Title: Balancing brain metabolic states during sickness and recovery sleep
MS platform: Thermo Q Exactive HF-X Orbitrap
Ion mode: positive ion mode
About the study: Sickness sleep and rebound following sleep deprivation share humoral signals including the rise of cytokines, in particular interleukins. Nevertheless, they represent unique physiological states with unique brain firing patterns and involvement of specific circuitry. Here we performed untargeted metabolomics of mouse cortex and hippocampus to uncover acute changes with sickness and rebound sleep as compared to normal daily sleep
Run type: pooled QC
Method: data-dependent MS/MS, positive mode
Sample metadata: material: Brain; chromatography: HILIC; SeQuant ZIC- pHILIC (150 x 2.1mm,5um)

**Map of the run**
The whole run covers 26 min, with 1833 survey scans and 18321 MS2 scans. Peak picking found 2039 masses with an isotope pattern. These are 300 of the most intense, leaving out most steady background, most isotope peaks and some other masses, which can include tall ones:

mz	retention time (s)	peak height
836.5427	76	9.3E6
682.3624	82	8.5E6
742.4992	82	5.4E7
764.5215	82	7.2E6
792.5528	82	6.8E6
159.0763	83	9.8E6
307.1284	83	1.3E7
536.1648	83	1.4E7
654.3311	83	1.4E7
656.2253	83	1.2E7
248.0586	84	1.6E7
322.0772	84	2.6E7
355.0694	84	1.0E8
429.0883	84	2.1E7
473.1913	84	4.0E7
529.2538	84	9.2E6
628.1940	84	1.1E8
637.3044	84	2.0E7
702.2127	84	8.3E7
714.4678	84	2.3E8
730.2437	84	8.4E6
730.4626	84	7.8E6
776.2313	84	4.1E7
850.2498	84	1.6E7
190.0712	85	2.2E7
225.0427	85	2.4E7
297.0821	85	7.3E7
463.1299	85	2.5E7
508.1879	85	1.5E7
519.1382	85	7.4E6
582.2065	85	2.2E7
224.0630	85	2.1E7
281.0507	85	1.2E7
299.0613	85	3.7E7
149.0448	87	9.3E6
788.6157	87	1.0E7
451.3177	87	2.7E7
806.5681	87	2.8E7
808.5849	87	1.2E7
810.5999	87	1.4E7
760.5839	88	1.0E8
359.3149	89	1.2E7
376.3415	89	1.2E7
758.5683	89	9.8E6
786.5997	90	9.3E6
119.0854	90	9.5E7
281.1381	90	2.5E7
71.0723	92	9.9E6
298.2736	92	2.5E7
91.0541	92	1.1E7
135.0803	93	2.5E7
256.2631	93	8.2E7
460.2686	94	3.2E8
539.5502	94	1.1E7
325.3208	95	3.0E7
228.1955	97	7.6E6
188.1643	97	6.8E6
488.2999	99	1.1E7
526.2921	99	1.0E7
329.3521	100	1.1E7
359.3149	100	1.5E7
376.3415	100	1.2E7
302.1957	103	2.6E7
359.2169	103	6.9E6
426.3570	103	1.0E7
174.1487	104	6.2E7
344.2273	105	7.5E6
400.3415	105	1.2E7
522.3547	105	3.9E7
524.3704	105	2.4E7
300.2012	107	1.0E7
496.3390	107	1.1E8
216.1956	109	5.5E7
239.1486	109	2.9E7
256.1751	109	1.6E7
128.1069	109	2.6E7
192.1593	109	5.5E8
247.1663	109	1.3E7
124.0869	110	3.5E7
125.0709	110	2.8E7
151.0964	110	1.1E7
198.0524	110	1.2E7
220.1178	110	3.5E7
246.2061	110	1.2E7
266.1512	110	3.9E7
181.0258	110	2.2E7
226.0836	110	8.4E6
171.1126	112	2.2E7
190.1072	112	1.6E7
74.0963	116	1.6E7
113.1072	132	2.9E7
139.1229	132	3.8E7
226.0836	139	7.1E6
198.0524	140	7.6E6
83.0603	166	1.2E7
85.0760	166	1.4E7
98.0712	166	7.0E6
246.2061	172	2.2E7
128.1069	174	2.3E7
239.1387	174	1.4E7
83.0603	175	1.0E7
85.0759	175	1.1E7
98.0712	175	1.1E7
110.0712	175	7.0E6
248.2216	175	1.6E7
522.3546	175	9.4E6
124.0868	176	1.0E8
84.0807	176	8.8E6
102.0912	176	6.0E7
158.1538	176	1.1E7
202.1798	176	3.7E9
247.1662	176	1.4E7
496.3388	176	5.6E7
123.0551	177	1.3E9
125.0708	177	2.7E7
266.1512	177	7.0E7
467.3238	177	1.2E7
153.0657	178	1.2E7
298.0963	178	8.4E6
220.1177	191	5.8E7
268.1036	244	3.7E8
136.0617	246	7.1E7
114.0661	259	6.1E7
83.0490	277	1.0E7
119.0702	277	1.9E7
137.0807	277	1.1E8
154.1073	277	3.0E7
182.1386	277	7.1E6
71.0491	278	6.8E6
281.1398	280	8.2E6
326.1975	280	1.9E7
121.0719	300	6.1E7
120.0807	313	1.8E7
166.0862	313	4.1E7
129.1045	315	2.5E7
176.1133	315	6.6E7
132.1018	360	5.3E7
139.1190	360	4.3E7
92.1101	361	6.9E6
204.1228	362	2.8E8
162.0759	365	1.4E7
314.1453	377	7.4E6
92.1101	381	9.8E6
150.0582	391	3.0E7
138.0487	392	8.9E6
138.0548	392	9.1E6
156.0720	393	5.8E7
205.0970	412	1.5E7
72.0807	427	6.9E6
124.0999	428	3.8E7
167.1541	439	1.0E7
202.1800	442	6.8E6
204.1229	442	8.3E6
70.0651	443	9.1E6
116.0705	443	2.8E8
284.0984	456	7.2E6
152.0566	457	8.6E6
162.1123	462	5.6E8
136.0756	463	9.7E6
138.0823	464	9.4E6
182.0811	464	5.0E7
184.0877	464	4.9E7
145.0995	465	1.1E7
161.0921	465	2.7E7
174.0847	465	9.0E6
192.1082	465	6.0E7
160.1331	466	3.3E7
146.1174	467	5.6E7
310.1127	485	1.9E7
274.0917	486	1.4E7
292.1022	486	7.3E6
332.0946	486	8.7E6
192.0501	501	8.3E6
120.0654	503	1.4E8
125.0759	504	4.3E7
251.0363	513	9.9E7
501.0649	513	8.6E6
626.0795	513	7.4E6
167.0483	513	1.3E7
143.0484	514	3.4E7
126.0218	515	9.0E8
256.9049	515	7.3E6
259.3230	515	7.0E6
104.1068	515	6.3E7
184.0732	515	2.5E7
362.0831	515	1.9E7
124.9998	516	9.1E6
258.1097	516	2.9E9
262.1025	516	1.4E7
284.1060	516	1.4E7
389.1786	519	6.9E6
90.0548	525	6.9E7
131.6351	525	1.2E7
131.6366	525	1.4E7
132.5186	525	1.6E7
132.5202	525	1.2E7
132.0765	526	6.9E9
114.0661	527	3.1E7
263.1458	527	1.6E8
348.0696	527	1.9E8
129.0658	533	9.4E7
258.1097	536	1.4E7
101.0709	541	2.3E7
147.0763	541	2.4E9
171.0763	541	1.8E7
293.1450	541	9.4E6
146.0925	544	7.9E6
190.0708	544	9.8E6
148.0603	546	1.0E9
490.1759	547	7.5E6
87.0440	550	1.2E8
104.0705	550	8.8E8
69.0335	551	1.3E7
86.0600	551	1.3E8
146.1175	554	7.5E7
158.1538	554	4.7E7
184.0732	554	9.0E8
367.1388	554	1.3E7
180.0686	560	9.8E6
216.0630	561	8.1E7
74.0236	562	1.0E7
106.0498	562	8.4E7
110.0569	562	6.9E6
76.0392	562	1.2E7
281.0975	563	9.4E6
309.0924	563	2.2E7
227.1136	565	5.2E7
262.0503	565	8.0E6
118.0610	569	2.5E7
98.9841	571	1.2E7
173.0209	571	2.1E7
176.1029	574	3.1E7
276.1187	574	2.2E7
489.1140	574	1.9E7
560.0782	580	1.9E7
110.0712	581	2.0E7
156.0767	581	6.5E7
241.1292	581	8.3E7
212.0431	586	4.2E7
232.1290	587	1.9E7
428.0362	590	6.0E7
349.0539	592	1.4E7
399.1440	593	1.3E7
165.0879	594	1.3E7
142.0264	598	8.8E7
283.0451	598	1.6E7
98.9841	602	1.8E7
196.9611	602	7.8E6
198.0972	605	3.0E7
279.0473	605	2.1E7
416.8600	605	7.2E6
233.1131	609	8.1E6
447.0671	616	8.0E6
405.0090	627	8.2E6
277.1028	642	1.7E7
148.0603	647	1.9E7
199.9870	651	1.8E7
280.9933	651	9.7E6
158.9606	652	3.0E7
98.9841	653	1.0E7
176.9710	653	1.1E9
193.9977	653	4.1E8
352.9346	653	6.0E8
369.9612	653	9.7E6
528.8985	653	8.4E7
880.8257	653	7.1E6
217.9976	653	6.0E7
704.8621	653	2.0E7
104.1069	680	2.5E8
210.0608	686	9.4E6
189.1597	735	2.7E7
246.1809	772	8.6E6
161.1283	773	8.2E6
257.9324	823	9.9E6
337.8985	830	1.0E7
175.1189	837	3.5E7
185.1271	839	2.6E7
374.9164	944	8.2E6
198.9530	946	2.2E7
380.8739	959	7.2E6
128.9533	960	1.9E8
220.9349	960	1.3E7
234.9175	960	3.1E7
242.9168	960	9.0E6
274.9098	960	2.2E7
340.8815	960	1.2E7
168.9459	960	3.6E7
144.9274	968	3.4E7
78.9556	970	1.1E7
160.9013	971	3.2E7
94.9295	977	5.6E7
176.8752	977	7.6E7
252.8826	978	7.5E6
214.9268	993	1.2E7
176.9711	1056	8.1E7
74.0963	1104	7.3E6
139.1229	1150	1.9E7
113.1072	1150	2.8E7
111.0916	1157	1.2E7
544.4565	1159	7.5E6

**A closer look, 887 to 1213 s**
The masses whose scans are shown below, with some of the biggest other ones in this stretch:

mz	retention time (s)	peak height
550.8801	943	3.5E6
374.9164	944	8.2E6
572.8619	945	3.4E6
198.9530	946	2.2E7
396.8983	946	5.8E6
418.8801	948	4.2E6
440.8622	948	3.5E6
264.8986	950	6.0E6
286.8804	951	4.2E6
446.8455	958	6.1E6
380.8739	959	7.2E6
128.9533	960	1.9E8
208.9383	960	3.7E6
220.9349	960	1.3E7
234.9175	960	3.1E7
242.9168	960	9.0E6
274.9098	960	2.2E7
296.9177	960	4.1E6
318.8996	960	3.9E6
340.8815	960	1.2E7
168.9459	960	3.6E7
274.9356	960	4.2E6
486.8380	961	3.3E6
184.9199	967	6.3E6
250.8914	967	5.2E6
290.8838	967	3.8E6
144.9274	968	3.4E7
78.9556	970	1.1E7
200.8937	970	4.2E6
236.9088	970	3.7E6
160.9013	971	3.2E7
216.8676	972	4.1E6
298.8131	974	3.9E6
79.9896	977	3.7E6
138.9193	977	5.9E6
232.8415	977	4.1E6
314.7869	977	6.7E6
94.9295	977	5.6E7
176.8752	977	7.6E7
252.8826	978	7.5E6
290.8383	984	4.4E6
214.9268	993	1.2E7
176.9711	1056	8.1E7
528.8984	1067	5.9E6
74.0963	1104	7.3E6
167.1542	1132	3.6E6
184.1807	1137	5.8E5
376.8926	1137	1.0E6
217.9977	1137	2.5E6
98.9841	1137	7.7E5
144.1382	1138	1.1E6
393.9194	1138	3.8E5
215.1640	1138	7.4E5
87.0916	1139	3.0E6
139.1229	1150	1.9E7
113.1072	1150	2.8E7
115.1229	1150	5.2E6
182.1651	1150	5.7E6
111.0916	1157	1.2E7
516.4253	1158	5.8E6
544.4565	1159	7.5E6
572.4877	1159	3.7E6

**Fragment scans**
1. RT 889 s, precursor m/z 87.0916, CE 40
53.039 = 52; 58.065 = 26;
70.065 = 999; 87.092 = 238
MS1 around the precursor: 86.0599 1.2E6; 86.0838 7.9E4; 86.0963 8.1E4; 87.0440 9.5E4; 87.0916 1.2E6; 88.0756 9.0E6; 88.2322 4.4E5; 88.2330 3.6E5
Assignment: Ion formula C4H11N2+; adduct and structure open. This ion alone may not settle the call. Confidence 0.93.
Assigned peaks:
87.092 precursor
70.065 C4H8N+ loss of NH3

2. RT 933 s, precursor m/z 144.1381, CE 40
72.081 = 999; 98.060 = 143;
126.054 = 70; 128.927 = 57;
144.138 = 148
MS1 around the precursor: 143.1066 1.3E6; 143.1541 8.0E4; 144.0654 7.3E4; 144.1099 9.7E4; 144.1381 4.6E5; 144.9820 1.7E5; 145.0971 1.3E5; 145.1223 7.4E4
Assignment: Ion formula C8H18NO+; adduct and structure open. Confidence 1.00.
Assigned peaks:
144.138 precursor
72.081 C4H10N+ loss of C4H8O

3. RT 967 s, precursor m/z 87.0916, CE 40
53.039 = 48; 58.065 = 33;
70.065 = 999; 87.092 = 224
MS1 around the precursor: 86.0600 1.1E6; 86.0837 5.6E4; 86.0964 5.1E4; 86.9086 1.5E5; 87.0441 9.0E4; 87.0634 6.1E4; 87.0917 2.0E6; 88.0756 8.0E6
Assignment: Ion formula C4H11N2+; adduct and structure open. This ion alone may not settle the call. Confidence 0.96.
Assigned peaks:
87.092 precursor
70.065 C4H8N+ loss of NH3

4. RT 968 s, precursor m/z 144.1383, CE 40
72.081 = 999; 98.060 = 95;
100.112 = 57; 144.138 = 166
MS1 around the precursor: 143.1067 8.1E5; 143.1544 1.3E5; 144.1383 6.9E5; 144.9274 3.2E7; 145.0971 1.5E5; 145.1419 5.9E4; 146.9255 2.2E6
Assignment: Ion formula C8H18NO+; adduct and structure open. Confidence 1.00.
Assigned peaks:
144.138 precursor
100.112 C6H14N+ loss of C2H4O
72.081 C4H10N+ loss of C4H8O

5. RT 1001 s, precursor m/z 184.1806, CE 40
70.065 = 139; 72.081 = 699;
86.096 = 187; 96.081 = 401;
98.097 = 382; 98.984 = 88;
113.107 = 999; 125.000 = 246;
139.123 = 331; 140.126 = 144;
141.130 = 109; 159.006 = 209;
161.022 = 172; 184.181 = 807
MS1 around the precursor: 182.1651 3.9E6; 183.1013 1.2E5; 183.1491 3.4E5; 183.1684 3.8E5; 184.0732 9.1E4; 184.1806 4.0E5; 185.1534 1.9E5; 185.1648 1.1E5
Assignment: Ion formula C10H22N3+; adduct and structure open. Confidence 0.99.
Ranked candidates for C10H21N3 [M+H]+:
N'-(3,4,5,6-tetrahydro-2H-azepin-7-yl)butane-1,4-diamine, NCCCCNC1=NCCCCC1 (0.12)
other (0.88)
Assigned peaks:
184.181 precursor
139.123 C8H15N2+ loss of C2H7N
113.107 C6H13N2+ loss of C4H9N
98.097 C6H12N+ loss of C4H10N2
96.081 C6H10N+ loss of C4H12N2
86.096 C5H12N+ loss of C5H10N2
72.081 C4H10N+
70.065 C4H8N+

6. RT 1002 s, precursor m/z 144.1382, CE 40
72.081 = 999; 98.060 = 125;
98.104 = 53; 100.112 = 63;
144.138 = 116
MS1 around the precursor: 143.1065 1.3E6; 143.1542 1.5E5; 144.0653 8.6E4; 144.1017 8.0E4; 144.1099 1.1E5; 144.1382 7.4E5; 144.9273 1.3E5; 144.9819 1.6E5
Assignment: Ion formula C8H18NO+; adduct and structure open. Confidence 1.00.
Assigned peaks:
144.138 precursor
100.112 C6H14N+ loss of C2H4O
72.081 C4H10N+ loss of C4H8O

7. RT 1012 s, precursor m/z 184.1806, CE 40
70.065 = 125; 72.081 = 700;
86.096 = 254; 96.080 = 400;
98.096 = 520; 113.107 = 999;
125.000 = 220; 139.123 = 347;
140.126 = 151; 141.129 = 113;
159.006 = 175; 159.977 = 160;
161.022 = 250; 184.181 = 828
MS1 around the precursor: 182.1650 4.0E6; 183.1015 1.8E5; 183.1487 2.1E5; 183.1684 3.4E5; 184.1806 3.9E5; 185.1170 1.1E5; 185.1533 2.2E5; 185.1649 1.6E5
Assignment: Ion formula C10H22N3+; adduct and structure open. Confidence 0.99.
Ranked candidates for C10H21N3 [M+H]+:
N'-(3,4,5,6-tetrahydro-2H-azepin-7-yl)butane-1,4-diamine, NCCCCNC1=NCCCCC1 (0.12)
other (0.88)
Assigned peaks:
184.181 precursor
139.123 C8H15N2+ loss of C2H7N
113.107 C6H13N2+ loss of C4H9N
98.096 C6H12N+ loss of C4H10N2
96.080 C6H10N+ loss of C4H12N2
86.096 C5H12N+ loss of C5H10N2
72.081 C4H10N+
70.065 C4H8N+

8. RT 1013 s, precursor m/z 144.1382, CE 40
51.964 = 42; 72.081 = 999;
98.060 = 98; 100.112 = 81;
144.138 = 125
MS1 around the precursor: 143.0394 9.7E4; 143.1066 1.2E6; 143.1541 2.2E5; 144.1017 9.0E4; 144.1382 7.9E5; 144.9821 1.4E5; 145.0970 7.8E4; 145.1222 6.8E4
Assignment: Ion formula C8H18NO+; adduct and structure open. Confidence 1.00.
Assigned peaks:
144.138 precursor
100.112 C6H14N+ loss of C2H4O
72.081 C4H10N+ loss of C4H8O

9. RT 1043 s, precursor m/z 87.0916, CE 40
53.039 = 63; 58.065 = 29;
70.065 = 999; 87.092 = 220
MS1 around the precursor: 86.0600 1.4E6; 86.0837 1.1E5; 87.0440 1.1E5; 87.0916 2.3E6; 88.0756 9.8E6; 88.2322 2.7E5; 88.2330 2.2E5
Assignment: Ion formula C4H11N2+; adduct and structure open. This ion alone may not settle the call. Confidence 0.96.
Assigned peaks:
87.092 precursor
70.065 C4H8N+ loss of NH3

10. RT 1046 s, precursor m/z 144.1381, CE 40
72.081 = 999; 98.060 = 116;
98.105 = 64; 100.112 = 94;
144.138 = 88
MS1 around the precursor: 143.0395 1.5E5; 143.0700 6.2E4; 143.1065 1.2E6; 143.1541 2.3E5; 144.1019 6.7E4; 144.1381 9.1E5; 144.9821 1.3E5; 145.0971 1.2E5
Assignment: Ion formula C8H18NO+; adduct and structure open. Confidence 1.00.
Assigned peaks:
144.138 precursor
100.112 C6H14N+ loss of C2H4O
72.081 C4H10N+ loss of C4H8O

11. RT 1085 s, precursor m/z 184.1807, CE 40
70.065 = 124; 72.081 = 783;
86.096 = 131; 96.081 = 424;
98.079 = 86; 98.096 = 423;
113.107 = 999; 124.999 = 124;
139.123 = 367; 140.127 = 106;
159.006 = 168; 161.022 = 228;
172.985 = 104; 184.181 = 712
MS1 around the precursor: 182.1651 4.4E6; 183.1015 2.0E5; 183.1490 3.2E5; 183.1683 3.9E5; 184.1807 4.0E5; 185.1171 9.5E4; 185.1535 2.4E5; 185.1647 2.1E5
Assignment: Ion formula C10H22N3+; adduct and structure open. Confidence 0.99.
Ranked candidates for C10H21N3 [M+H]+:
N'-(3,4,5,6-tetrahydro-2H-azepin-7-yl)butane-1,4-diamine, NCCCCNC1=NCCCCC1 (0.12)
other (0.88)
Assigned peaks:
184.181 precursor
139.123 C8H15N2+ loss of C2H7N
113.107 C6H13N2+ loss of C4H9N
98.096 C6H12N+ loss of C4H10N2
96.081 C6H10N+ loss of C4H12N2
86.096 C5H12N+ loss of C5H10N2
72.081 C4H10N+
70.065 C4H8N+

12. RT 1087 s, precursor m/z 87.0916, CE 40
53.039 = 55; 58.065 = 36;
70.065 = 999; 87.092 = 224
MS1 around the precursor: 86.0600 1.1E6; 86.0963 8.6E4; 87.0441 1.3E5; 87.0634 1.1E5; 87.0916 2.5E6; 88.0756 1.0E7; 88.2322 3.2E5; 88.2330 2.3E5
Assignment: Ion formula C4H11N2+; adduct and structure open. This ion alone may not settle the call. Confidence 0.98.
Assigned peaks:
87.092 precursor
70.065 C4H8N+ loss of NH3

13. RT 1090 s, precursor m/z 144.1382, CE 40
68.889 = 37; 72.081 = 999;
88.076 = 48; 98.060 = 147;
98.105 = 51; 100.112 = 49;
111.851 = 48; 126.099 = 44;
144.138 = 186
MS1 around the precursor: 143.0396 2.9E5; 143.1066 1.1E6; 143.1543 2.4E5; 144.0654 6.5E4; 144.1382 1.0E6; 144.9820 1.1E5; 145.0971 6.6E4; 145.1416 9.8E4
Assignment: Ion formula C8H18NO+; adduct and structure open. Confidence 1.00.
Assigned peaks:
144.138 precursor
100.112 C6H14N+ loss of C2H4O
88.076 C4H10NO+ loss of C4H8
72.081 C4H10N+ loss of C4H8O

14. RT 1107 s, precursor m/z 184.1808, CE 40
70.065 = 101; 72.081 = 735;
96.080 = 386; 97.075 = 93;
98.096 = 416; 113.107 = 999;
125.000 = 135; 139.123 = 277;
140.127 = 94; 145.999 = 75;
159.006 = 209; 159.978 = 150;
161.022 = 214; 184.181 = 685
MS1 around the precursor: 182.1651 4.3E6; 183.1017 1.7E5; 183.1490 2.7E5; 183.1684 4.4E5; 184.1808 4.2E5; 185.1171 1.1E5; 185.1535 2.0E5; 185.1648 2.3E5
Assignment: Ion formula C10H22N3+; adduct and structure open. Confidence 0.99.
Ranked candidates for C10H21N3 [M+H]+:
N'-(3,4,5,6-tetrahydro-2H-azepin-7-yl)butane-1,4-diamine, NCCCCNC1=NCCCCC1 (0.12)
other (0.88)
Assigned peaks:
184.181 precursor
139.123 C8H15N2+ loss of C2H7N
113.107 C6H13N2+ loss of C4H9N
98.096 C6H12N+ loss of C4H10N2
97.075 C5H9N2+ loss of C5H13N
96.080 C6H10N+ loss of C4H12N2
72.081 C4H10N+
70.065 C4H8N+

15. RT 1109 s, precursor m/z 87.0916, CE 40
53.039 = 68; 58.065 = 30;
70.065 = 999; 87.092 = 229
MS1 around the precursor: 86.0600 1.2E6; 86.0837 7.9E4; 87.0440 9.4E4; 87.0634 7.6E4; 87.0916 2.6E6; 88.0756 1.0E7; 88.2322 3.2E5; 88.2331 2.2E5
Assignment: Ion formula C4H11N2+; adduct and structure open. This ion alone may not settle the call. Confidence 0.97.
Assigned peaks:
87.092 precursor
70.065 C4H8N+ loss of NH3

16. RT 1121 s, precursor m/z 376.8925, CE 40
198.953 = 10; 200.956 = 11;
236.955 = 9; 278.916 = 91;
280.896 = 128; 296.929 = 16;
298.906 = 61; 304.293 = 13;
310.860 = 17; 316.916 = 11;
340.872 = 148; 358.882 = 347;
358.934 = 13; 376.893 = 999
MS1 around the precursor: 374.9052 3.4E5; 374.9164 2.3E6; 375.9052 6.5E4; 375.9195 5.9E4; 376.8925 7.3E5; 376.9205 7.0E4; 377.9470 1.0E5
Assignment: Reads as inorganic or metal-containing ion. Confidence 0.80.

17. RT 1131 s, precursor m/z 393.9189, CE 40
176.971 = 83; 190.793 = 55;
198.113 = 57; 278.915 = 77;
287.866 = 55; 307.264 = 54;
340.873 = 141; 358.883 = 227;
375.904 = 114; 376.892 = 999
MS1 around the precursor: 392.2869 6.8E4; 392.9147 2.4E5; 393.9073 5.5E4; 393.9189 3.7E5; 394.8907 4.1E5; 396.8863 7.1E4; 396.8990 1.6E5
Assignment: Reads as inorganic or metal-containing ion. Confidence 0.80.

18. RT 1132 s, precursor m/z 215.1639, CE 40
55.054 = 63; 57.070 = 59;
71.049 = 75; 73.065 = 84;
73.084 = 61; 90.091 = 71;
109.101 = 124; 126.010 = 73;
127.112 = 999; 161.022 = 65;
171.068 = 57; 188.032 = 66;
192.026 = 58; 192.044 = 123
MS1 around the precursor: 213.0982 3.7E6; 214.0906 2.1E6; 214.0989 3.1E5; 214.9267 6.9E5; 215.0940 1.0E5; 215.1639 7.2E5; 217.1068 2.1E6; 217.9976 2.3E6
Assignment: Ion C12H23O3+, likely [M+H]+ of C12H22O3; structure open. A better scan would help confirm this. Confidence 0.71. The spectrum may be mixed.
Assigned peaks:
127.112 C8H15O+ loss of C4H8O2
109.101 C8H13+
73.065 C4H9O+
71.049 C4H7O+
57.070 C4H9+
55.054 C4H7+

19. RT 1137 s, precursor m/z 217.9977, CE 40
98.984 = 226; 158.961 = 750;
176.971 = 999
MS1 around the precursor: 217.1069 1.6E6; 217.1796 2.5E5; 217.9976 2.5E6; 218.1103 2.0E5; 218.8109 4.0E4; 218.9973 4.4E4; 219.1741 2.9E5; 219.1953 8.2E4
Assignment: Best ion formula, uncertain: C3H10NO6P2+. Confidence 0.68. Likely class: Organic phosphonic acids and derivatives.
Assigned peaks:
176.971 CH7O6P2+ loss of C2H3N
158.961 CH5O5P2+ loss of C2H5NO

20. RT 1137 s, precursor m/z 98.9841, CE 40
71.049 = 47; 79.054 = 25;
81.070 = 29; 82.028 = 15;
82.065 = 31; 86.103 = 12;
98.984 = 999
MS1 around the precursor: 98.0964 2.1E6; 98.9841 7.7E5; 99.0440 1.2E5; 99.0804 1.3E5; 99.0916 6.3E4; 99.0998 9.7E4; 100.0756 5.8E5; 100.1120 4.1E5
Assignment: Best ion formula, uncertain: H4O4P+. Possibly formed in the source.

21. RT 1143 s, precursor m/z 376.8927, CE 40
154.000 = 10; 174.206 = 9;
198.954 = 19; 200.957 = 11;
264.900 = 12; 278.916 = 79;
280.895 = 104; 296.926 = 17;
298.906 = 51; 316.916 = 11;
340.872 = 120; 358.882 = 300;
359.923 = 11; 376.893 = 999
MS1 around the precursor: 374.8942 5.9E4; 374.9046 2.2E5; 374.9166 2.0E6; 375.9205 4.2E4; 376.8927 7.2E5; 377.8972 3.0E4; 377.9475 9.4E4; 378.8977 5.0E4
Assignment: Reads as inorganic or metal-containing ion. Confidence 0.80.

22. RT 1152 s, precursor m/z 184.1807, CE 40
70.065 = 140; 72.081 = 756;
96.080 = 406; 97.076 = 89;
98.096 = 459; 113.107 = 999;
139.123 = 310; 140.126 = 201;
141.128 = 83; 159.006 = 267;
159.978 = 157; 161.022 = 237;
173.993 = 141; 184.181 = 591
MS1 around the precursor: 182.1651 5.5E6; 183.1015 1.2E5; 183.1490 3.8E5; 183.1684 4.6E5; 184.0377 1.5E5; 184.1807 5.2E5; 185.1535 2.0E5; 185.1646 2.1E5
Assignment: Ion formula C10H22N3+; adduct and structure open. Confidence 0.99.
Ranked candidates for C10H21N3 [M+H]+:
N'-(3,4,5,6-tetrahydro-2H-azepin-7-yl)butane-1,4-diamine, NCCCCNC1=NCCCCC1 (0.12)
other (0.88)
Assigned peaks:
184.181 precursor
139.123 C8H15N2+ loss of C2H7N
113.107 C6H13N2+ loss of C4H9N
98.096 C6H12N+ loss of C4H10N2
97.076 C5H9N2+ loss of C5H13N
96.080 C6H10N+ loss of C4H12N2
72.081 C4H10N+
70.065 C4H8N+

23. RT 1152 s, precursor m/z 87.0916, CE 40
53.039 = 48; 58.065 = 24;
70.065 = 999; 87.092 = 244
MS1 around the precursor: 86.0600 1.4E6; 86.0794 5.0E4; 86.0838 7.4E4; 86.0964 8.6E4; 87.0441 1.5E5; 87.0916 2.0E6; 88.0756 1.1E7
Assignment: Ion formula C4H11N2+; adduct and structure open. This ion alone may not settle the call. Confidence 0.98.
Assigned peaks:
87.092 precursor
70.065 C4H8N+ loss of NH3

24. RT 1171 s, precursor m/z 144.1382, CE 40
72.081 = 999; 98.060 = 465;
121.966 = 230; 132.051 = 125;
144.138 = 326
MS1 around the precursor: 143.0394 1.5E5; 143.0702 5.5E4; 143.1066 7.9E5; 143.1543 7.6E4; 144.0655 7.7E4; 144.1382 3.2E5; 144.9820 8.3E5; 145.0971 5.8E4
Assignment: Ion formula C8H18NO+; adduct and structure open. Confidence 0.99.
Assigned peaks:
144.138 precursor
72.081 C4H10N+ loss of C4H8O

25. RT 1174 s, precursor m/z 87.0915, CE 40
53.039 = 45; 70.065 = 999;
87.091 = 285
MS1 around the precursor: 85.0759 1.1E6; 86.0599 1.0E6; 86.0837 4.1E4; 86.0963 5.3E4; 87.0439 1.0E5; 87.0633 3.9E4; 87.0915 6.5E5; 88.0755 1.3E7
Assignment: Ion formula C4H11N2+; adduct and structure open. This ion alone may not settle the call. Confidence 0.97.
Assigned peaks:
87.091 precursor
70.065 C4H8N+ loss of NH3

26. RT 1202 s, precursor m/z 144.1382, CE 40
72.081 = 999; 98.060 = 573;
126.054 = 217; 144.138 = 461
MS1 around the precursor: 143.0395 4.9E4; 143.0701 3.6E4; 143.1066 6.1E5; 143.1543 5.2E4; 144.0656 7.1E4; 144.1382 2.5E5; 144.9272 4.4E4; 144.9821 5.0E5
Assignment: Ion formula C8H18NO+; adduct and structure open. Confidence 1.00.
Assigned peaks:
144.138 precursor
72.081 C4H10N+ loss of C4H8O

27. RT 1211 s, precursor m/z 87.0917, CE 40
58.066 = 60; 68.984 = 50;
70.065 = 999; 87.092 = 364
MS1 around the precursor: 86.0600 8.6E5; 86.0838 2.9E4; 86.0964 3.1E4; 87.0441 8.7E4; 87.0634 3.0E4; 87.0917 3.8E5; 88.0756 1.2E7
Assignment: Ion C4H11N2+, likely [M+H]+ of C4H10N2; structure open. Confidence 0.76.
Ranked candidates for C4H10N2 [M+H]+:
(1-methylaziridin-2-yl)methanamine, CN1CC1CN (0.07)
but-1-ene-1,1-diamine, CCC=C(N)N (0.07)
2-(aminomethyl)cyclopropan-1-amine, NCC1CC1N (0.04)
other (0.82)
Assigned peaks:
87.092 precursor
70.065 C4H8N+ loss of NH3
58.066 C3H8N+ loss of CH3N

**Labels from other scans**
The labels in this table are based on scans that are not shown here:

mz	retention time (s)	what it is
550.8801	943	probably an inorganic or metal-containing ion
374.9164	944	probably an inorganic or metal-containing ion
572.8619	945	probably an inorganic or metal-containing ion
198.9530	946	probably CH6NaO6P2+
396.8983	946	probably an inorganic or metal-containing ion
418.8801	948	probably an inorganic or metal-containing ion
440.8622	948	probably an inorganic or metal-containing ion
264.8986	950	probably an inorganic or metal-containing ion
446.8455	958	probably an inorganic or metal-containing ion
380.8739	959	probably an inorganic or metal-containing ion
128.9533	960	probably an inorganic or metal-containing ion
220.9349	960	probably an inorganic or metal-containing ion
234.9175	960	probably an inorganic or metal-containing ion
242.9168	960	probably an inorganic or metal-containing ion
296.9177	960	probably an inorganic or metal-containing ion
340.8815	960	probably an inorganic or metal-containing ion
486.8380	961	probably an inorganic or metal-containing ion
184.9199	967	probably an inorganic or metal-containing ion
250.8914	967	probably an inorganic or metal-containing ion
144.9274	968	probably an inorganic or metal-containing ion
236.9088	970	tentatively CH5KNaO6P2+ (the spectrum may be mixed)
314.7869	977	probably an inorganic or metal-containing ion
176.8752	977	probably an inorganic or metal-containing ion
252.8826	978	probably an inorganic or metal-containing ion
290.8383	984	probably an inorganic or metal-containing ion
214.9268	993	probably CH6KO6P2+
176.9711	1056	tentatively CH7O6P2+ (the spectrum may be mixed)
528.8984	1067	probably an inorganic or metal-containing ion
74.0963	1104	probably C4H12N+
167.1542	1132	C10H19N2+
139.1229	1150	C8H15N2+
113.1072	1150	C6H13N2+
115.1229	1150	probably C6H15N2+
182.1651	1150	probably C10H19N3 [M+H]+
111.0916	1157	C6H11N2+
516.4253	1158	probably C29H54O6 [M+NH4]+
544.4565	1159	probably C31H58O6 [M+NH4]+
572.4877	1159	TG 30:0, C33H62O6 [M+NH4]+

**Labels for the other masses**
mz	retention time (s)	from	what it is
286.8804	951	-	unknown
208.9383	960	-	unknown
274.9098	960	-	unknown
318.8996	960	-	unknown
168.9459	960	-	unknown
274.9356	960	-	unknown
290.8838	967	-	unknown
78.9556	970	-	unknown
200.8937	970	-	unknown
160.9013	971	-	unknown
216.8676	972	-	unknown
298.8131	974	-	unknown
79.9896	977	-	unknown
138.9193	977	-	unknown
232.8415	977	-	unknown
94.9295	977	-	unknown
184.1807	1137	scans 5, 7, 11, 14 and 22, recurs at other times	C10H22N3+ (perhaps background, or a peak's tail)
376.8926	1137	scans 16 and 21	probably an inorganic or metal-containing ion
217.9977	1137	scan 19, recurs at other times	tentatively C3H10NO6P2+ (perhaps background, or a peak's tail)
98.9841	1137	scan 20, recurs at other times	tentatively H4O4P+ (perhaps background, or a peak's tail)
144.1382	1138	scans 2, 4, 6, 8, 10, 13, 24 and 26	C8H18NO+
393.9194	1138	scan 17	probably an inorganic or metal-containing ion
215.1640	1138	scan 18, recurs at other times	probably C12H22O3 [M+H]+ (the spectrum may be mixed) (perhaps background, or a peak's tail)
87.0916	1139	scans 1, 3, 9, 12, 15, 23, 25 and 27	probably C4H10N2 [M+H]+